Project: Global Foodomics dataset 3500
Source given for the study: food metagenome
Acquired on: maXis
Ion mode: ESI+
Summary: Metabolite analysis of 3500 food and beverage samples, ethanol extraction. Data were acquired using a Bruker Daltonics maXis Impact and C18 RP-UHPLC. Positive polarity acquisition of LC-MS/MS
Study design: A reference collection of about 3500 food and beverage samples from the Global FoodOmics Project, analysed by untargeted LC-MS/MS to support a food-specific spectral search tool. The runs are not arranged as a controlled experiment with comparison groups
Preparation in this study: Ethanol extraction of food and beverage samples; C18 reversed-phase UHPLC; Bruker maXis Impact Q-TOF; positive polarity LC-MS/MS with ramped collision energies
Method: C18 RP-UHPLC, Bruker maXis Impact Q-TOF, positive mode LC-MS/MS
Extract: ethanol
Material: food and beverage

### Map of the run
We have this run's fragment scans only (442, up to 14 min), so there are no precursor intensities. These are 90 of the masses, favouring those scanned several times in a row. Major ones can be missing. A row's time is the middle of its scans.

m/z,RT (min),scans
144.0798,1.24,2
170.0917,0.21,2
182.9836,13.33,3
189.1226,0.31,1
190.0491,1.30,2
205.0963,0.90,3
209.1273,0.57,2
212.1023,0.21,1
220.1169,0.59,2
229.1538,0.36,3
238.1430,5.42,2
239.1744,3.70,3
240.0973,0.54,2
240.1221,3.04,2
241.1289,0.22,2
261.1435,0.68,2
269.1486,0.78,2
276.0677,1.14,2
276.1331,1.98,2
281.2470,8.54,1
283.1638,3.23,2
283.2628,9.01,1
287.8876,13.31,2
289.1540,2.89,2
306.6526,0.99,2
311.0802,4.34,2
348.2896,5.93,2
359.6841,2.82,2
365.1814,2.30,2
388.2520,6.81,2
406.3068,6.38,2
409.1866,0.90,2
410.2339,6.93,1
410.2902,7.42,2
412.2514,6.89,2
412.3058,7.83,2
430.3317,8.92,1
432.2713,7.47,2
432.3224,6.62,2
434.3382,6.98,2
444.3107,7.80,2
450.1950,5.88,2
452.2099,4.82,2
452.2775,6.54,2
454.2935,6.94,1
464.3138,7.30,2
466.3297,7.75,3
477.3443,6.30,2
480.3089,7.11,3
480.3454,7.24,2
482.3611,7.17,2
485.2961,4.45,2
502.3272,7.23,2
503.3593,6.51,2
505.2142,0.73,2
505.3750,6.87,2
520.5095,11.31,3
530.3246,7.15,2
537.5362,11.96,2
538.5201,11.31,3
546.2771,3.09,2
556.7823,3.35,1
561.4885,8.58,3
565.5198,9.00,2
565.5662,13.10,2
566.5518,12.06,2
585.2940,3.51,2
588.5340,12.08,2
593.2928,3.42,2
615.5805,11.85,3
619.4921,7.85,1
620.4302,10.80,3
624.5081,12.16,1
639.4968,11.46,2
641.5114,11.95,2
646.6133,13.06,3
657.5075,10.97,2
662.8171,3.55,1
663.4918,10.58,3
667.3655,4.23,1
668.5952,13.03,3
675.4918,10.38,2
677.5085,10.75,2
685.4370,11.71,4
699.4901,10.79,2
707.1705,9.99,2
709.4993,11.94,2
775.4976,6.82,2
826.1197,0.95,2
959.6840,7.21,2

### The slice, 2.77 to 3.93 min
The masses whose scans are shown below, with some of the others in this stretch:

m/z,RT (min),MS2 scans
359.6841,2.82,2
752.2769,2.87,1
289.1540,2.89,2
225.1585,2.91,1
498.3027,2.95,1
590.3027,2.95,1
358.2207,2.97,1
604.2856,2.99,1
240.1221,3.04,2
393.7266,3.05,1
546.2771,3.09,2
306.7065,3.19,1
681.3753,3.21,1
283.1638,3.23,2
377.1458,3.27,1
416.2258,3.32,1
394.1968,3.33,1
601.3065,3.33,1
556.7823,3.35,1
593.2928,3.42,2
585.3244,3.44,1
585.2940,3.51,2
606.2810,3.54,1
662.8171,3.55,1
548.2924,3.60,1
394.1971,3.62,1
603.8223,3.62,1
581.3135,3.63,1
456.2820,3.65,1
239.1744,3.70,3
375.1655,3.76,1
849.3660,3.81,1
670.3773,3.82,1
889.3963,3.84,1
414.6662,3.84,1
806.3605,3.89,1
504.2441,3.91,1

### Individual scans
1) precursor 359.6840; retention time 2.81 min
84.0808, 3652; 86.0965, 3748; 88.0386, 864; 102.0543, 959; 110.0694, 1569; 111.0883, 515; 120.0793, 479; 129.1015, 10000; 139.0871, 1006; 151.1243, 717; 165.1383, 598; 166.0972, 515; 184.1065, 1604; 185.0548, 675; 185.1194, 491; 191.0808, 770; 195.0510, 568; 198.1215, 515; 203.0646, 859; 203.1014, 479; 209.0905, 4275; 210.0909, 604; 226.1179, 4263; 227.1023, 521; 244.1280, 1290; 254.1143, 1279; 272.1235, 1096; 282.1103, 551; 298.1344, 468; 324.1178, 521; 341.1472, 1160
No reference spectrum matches. Formula: undetermined. Small ions: 139.0871 C7H11N2O+, 102.0543 C4H8NO2+, 88.0386 C3H6NO2+, 86.0965 C5H12N+, 84.0808 C5H10N+.

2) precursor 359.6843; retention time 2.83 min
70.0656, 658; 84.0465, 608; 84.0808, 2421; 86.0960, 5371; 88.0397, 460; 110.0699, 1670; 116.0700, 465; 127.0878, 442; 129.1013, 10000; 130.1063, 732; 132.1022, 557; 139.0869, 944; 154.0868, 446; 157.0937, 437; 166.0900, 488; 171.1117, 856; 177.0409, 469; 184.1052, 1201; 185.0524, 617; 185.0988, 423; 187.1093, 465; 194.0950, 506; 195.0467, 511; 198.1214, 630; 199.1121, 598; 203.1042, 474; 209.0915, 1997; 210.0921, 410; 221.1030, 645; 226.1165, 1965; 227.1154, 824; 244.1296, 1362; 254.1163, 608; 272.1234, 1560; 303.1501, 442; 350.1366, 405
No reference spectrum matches. Formula: undetermined. Small ions: 139.0869 C7H11N2O+, 132.1022 C6H14NO2+, 86.0960 C5H12N+, 84.0808 C5H10N+, 70.0656 C4H8N+.

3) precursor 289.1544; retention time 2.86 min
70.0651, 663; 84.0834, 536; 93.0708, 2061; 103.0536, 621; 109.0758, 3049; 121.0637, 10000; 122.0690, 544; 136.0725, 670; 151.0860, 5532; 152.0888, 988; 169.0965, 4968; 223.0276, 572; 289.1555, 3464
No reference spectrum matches. Candidate ion formulas, none certain: C16H21N2O3+, score 0.88. Top candidate: [M+H]+ of C16H20N2O3. If C16H21N2O3+: peaks explained: 169.0965 C8H13N2O2+, 151.0860 C8H11N2O+, 121.0637 C8H9O+, 109.0758 C6H9N2+, 103.0536 C8H7+, 93.0708 C7H9+, 70.0651 C4H8N+.

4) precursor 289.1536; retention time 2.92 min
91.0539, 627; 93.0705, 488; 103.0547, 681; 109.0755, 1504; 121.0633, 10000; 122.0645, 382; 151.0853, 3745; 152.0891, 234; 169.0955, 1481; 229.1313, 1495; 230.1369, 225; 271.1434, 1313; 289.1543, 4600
Best formula C16H20N2O3 as [M+H]+; not identified further.
Peak assignments: 289.1543: C16H21N2O3+ (precursor) | 271.1434: C16H19N2O2+ (H2O lost) | 229.1313: C14H17N2O+ (C2H4O2 lost) | 169.0955: C8H13N2O2+ | 151.0853: C8H11N2O+ | 121.0633: C8H9O+ | 109.0755: C6H9N2+ | 103.0547: C8H7+ | 93.0705: C7H9+ | 91.0539: C7H7+

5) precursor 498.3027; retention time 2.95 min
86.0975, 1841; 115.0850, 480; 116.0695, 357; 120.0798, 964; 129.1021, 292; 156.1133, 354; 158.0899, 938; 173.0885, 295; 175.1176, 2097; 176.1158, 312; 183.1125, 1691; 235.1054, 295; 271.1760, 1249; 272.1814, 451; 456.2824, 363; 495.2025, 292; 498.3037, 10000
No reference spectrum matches. Formula: undetermined. Small ions: 116.0695 C5H10NO2+, 115.0850 C5H11N2O+.

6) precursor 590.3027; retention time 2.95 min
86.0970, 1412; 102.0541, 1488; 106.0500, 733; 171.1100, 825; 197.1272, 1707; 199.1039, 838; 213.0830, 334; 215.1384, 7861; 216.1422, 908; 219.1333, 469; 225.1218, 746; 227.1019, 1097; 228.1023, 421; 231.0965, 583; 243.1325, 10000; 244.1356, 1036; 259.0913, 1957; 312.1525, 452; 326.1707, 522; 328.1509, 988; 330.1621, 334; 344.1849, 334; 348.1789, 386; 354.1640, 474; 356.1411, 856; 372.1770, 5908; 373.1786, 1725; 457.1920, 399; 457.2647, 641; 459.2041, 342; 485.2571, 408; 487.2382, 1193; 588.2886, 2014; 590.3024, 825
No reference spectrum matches. Formula: undetermined. Small ions: 106.0500 C3H8NO3+, 102.0541 C4H8NO2+, 86.0970 C5H12N+.

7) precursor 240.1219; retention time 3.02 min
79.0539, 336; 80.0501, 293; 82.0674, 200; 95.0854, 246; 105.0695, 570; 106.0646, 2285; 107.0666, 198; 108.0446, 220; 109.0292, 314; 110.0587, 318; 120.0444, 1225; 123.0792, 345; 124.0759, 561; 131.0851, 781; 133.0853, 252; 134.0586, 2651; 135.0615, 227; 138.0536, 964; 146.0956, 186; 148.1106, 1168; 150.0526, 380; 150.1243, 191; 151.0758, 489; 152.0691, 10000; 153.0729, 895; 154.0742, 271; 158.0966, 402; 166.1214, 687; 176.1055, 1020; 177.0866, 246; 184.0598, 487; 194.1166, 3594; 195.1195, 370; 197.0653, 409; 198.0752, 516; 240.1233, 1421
Likely formula C12H17NO4 ([M+H]+, ion C12H18NO4+). This scan alone may not settle the call.
Ranked candidates for C12H17NO4 [M+H]+: CC1=C(C(=O)O)C(C(C)C)C(C(=O)O)=C(C)N1, p=0.14 | CCCC1C(C(=O)O)=C(C)NC(C)=C1C(=O)O, p=0.09 | something else, p=0.77
Peak assignments: 240.1233: C12H18NO4+ (precursor) | 198.0752: C9H12NO4+ (C3H6 lost) | 194.1166: C11H16NO2+ (CH2O2 lost) | 184.0598: C8H10NO4+ (C4H8 lost) | 176.1055: C11H14NO+ (CH2O2 + H2O lost) | 166.1214: C10H16NO+ (C2H2O3 lost) | 158.0966: C11H12N+ | 152.0691: C8H10NO2+ (C4H8O2 lost) | 151.0758: C9H11O2+ (C3H7NO2 lost) | 148.1106: C10H14N+ (C2H4O4 lost) | 138.0536: C7H8NO2+ | 134.0586: C8H8NO+ | 131.0851: C10H11+ | 124.0759: C7H10NO+ | 120.0444: C7H6NO+ | 106.0646: C7H8N+ | 105.0695: C8H9+

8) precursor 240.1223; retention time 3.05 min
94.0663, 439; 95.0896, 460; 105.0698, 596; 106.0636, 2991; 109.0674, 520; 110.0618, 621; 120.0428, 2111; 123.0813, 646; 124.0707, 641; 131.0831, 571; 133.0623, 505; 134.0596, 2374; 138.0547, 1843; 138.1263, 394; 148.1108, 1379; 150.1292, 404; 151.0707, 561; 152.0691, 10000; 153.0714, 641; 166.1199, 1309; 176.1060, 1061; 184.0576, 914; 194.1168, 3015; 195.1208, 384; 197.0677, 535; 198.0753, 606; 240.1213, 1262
Likely formula C12H17NO4 ([M+H]+, ion C12H18NO4+).
Ranked candidates for C12H17NO4 [M+H]+: CC1=C(C(=O)O)C(C(C)C)C(C(=O)O)=C(C)N1, p=0.15 | CCCC1C(C(=O)O)=C(C)NC(C)=C1C(=O)O, p=0.10 | something else, p=0.75
Peak assignments: 240.1213: C12H18NO4+ (precursor) | 198.0753: C9H12NO4+ (C3H6 lost) | 194.1168: C11H16NO2+ (CH2O2 lost) | 176.1060: C11H14NO+ (CH2O2 + H2O lost) | 152.0691: C8H10NO2+ (C4H8O2 lost) | 148.1108: C10H14N+ (C2H4O4 lost) | 138.0547: C7H8NO2+ | 134.0596: C8H8NO+ | 120.0428: C7H6NO+ | 106.0636: C7H8N+ | 105.0698: C8H9+

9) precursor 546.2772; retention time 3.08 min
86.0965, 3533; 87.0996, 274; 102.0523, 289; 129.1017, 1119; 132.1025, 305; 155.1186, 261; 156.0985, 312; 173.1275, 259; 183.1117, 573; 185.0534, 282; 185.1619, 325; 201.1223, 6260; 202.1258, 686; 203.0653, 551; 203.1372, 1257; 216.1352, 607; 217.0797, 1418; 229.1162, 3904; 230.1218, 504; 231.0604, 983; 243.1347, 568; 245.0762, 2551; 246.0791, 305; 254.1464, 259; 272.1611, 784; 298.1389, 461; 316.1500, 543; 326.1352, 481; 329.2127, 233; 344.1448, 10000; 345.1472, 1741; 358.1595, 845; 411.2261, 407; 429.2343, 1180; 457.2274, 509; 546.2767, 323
Likely formula C23H39N5O10 ([M+H]+, ion C23H40N5O10+). Class: Polypeptides.
Peak assignments: 546.2767: C23H40N5O10+ (precursor) | 457.2274: C20H33N4O8+ (C3H7NO2 lost) | 429.2343: C19H33N4O7+ | 358.1595: C15H24N3O7+ | 344.1448: C14H22N3O7+ | 326.1352: C14H20N3O6+ | 316.1500: C13H22N3O6+ | 298.1389: C13H20N3O5+ | 245.0762: C9H13N2O6+ | 243.1347: C11H19N2O4+ | 231.0604: C8H11N2O6+ | 229.1162: C10H17N2O4+ | 203.1372: C9H19N2O3+ | 203.0653: C7H11N2O5+ | 201.1223: C9H17N2O3+ | 183.1117: C9H15N2O2+ | 129.1017: C6H13N2O+ | 86.0965: C5H12N+

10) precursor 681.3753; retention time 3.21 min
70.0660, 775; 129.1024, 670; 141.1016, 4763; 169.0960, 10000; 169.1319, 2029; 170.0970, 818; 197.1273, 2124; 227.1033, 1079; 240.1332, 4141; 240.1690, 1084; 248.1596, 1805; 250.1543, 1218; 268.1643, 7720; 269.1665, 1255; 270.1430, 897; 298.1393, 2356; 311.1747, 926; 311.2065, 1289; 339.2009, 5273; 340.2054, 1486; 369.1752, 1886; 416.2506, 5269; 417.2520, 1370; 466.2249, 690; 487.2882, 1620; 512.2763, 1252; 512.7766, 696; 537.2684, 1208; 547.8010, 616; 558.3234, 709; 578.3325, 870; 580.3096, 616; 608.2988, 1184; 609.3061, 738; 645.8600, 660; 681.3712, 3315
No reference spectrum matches. Formula: undetermined. Small ions: 129.1024 C6H13N2O+, 70.0660 C4H8N+.

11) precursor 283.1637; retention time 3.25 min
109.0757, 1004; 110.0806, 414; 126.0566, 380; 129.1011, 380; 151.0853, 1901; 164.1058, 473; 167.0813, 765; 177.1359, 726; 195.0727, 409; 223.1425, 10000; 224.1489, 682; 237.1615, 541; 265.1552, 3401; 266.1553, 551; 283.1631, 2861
Tentative composition C14H23N2O4+.
Peak assignments: 283.1631: C14H23N2O4+ (precursor) | 265.1552: C14H21N2O3+ (H2O lost) | 223.1425: C12H19N2O2+ (C2H4O2 lost) | 167.0813: C8H11N2O2+ | 164.1058: C10H14NO+ | 151.0853: C8H11N2O+ | 109.0757: C6H9N2+

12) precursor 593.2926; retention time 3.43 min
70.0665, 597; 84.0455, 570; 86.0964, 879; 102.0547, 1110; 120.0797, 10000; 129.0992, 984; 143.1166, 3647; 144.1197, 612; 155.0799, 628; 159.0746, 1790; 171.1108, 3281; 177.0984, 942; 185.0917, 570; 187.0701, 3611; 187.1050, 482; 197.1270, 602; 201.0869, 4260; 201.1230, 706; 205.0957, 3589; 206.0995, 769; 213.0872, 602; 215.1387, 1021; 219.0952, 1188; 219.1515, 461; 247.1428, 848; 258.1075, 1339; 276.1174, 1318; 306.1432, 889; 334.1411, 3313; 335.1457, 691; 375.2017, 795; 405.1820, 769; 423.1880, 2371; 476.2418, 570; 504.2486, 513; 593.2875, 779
Likely formula C27H40N6O9 ([M+H]+, ion C27H41N6O9+). Class: Polypeptides.
Peak assignments: 593.2875: C27H41N6O9+ (precursor) | 306.1432: C15H20N3O4+ | 276.1174: C10H18N3O6+ | 258.1075: C10H16N3O5+ | 247.1428: C14H19N2O2+ | 215.1387: C10H19N2O3+ | 205.0957: C11H13N2O2+ | 201.1230: C9H17N2O3+ | 197.1270: C10H17N2O2+ | 187.0701: C7H11N2O4+ | 185.0917: C8H13N2O3+ | 177.0984: C5H13N4O3+ | 155.0799: C7H11N2O2+ | 143.1166: C7H15N2O+ | 120.0797: C8H10N+ | 102.0547: C4H8NO2+ | 86.0964: C5H12N+

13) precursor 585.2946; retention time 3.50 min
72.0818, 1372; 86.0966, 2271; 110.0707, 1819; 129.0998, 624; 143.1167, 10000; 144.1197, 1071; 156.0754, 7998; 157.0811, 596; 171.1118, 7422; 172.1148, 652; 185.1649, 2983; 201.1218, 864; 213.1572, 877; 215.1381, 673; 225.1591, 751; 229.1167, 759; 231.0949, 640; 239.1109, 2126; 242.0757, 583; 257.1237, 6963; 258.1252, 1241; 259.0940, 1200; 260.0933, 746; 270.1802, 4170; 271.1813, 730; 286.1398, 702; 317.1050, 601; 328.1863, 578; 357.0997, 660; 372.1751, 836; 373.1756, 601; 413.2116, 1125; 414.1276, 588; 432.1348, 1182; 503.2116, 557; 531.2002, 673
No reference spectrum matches. Formula: undetermined. Small ions: 86.0966 C5H12N+, 72.0818 C4H10N+.

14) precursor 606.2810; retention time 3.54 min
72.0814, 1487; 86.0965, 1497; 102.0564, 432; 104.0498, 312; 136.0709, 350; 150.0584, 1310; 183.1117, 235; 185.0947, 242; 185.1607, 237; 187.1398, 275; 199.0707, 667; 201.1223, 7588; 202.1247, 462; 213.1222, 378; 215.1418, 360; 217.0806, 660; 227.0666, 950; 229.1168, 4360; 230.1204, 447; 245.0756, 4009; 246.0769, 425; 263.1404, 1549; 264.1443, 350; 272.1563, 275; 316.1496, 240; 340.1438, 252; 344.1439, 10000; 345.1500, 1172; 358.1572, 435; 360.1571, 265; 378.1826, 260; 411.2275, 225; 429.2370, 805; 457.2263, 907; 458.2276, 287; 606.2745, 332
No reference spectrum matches. Formula: undetermined. Small ions: 86.0965 C5H12N+, 72.0814 C4H10N+.

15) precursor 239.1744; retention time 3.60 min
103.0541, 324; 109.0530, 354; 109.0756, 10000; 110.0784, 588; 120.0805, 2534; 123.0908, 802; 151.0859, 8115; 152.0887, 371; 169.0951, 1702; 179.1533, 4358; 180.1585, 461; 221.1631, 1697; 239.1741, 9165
Likely formula C13H22N2O2 ([M+H]+, ion C13H23N2O2+). Class: Azoles.
Ranked candidates for C13H22N2O2 [M+H]+: 3-(3,5-dimethyl-1-pentylpyrazol-4-yl)propanoic acid, CCCCCn1nc(C)c(CCC(=O)O)c1C, p=0.06 | Cc1nn(CCC(C)C)c(C)c1CCC(=O)O, p=0.05 | something else, p=0.89
Peak assignments: 239.1741: C13H23N2O2+ (precursor) | 221.1631: C13H21N2O+ (H2O lost) | 179.1533: C11H19N2+ (C2H4O2 lost) | 169.0951: C8H13N2O2+ (C5H10 lost) | 151.0859: C8H11N2O+ (C5H12O lost) | 123.0908: C7H11N2+ | 120.0805: C8H10N+ | 109.0756: C6H9N2+

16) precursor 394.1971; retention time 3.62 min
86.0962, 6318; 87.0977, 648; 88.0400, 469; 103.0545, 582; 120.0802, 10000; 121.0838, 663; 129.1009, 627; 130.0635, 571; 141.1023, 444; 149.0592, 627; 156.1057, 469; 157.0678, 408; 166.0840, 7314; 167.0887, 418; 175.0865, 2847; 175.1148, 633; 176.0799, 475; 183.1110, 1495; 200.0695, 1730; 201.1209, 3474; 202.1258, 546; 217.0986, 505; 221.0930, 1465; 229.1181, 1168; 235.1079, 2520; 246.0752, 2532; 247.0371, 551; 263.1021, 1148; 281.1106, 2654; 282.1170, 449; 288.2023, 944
Likely formula C19H27N3O6 ([M+H]+, ion C19H28N3O6+).
Peak assignments: 281.1106: C13H17N2O5+ | 263.1021: C13H15N2O4+ | 246.0752: C13H12NO4+ | 235.1079: C12H15N2O3+ | 229.1181: C10H17N2O4+ | 221.0930: C11H13N2O3+ | 217.0986: C17H13+ | 201.1209: C9H17N2O3+ | 200.0695: C12H10NO2+ | 183.1110: C9H15N2O2+ | 176.0799: C9H10N3O+ | 175.0865: C10H11N2O+ | 149.0592: C9H9O2+ | 141.1023: C7H13N2O+ | 130.0635: C9H8N+ | 129.1009: C6H13N2O+ | 120.0802: C8H10N+ | 103.0545: C8H7+ | 88.0400: C3H6NO2+ | 86.0962: C5H12N+

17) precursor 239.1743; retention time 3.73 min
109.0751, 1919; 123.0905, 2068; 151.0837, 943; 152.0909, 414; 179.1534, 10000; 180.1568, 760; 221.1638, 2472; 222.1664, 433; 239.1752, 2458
Likely formula C13H22N2O2 ([M+H]+, ion C13H23N2O2+).
Peak assignments: 239.1752: C13H23N2O2+ (precursor) | 221.1638: C13H21N2O+ (H2O lost) | 179.1534: C11H19N2+ (C2H4O2 lost) | 123.0905: C7H11N2+ | 109.0751: C6H9N2+

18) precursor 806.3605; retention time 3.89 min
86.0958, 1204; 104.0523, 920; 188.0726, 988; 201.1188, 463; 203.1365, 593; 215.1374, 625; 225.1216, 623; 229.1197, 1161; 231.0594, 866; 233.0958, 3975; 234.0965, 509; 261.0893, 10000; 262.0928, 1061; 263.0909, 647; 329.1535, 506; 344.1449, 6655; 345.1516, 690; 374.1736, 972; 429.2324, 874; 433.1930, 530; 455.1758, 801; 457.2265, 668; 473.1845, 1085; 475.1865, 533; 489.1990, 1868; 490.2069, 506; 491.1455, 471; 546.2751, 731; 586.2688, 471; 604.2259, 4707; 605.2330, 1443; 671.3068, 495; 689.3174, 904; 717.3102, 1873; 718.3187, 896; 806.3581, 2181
Tentative composition C33H56N7O14S+.
Peak assignments: 806.3581: C33H56N7O14S+ (precursor) | 717.3102: C30H49N6O12S+ (C3H7NO2 lost) | 225.1216: C11H17N2O3+ | 215.1374: C10H19N2O3+ | 188.0726: C8H14NO2S+ | 104.0523: C4H10NS+ | 86.0958: C5H12N+

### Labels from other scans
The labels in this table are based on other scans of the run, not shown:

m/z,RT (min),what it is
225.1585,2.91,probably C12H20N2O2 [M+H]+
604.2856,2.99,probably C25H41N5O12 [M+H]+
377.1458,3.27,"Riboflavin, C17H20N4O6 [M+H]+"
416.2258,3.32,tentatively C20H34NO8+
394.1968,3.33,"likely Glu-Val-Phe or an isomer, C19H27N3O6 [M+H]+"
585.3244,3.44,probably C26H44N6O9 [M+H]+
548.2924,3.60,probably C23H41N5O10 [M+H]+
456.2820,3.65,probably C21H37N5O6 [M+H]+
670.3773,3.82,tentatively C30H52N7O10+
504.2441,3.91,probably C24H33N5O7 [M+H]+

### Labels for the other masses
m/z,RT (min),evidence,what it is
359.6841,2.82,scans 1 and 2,unknown
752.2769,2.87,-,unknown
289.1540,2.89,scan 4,probably C16H20N2O3 [M+H]+
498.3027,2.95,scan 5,unknown
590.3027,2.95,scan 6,unknown
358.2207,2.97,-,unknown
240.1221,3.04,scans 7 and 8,probably C12H17NO4 [M+H]+
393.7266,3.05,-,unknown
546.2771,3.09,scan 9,probably C23H39N5O10 [M+H]+
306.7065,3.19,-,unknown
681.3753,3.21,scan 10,unknown
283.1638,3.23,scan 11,tentatively C14H23N2O4+
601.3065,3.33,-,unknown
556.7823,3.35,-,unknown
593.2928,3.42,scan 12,probably C27H40N6O9 [M+H]+
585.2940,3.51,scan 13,unknown
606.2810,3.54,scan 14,unknown
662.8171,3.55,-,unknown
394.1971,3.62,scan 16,probably C19H27N3O6 [M+H]+
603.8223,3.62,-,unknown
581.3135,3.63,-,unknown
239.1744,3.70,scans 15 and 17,probably C13H22N2O2 [M+H]+
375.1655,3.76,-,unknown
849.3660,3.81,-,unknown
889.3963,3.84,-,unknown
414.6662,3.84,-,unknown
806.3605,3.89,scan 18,tentatively C33H56N7O14S+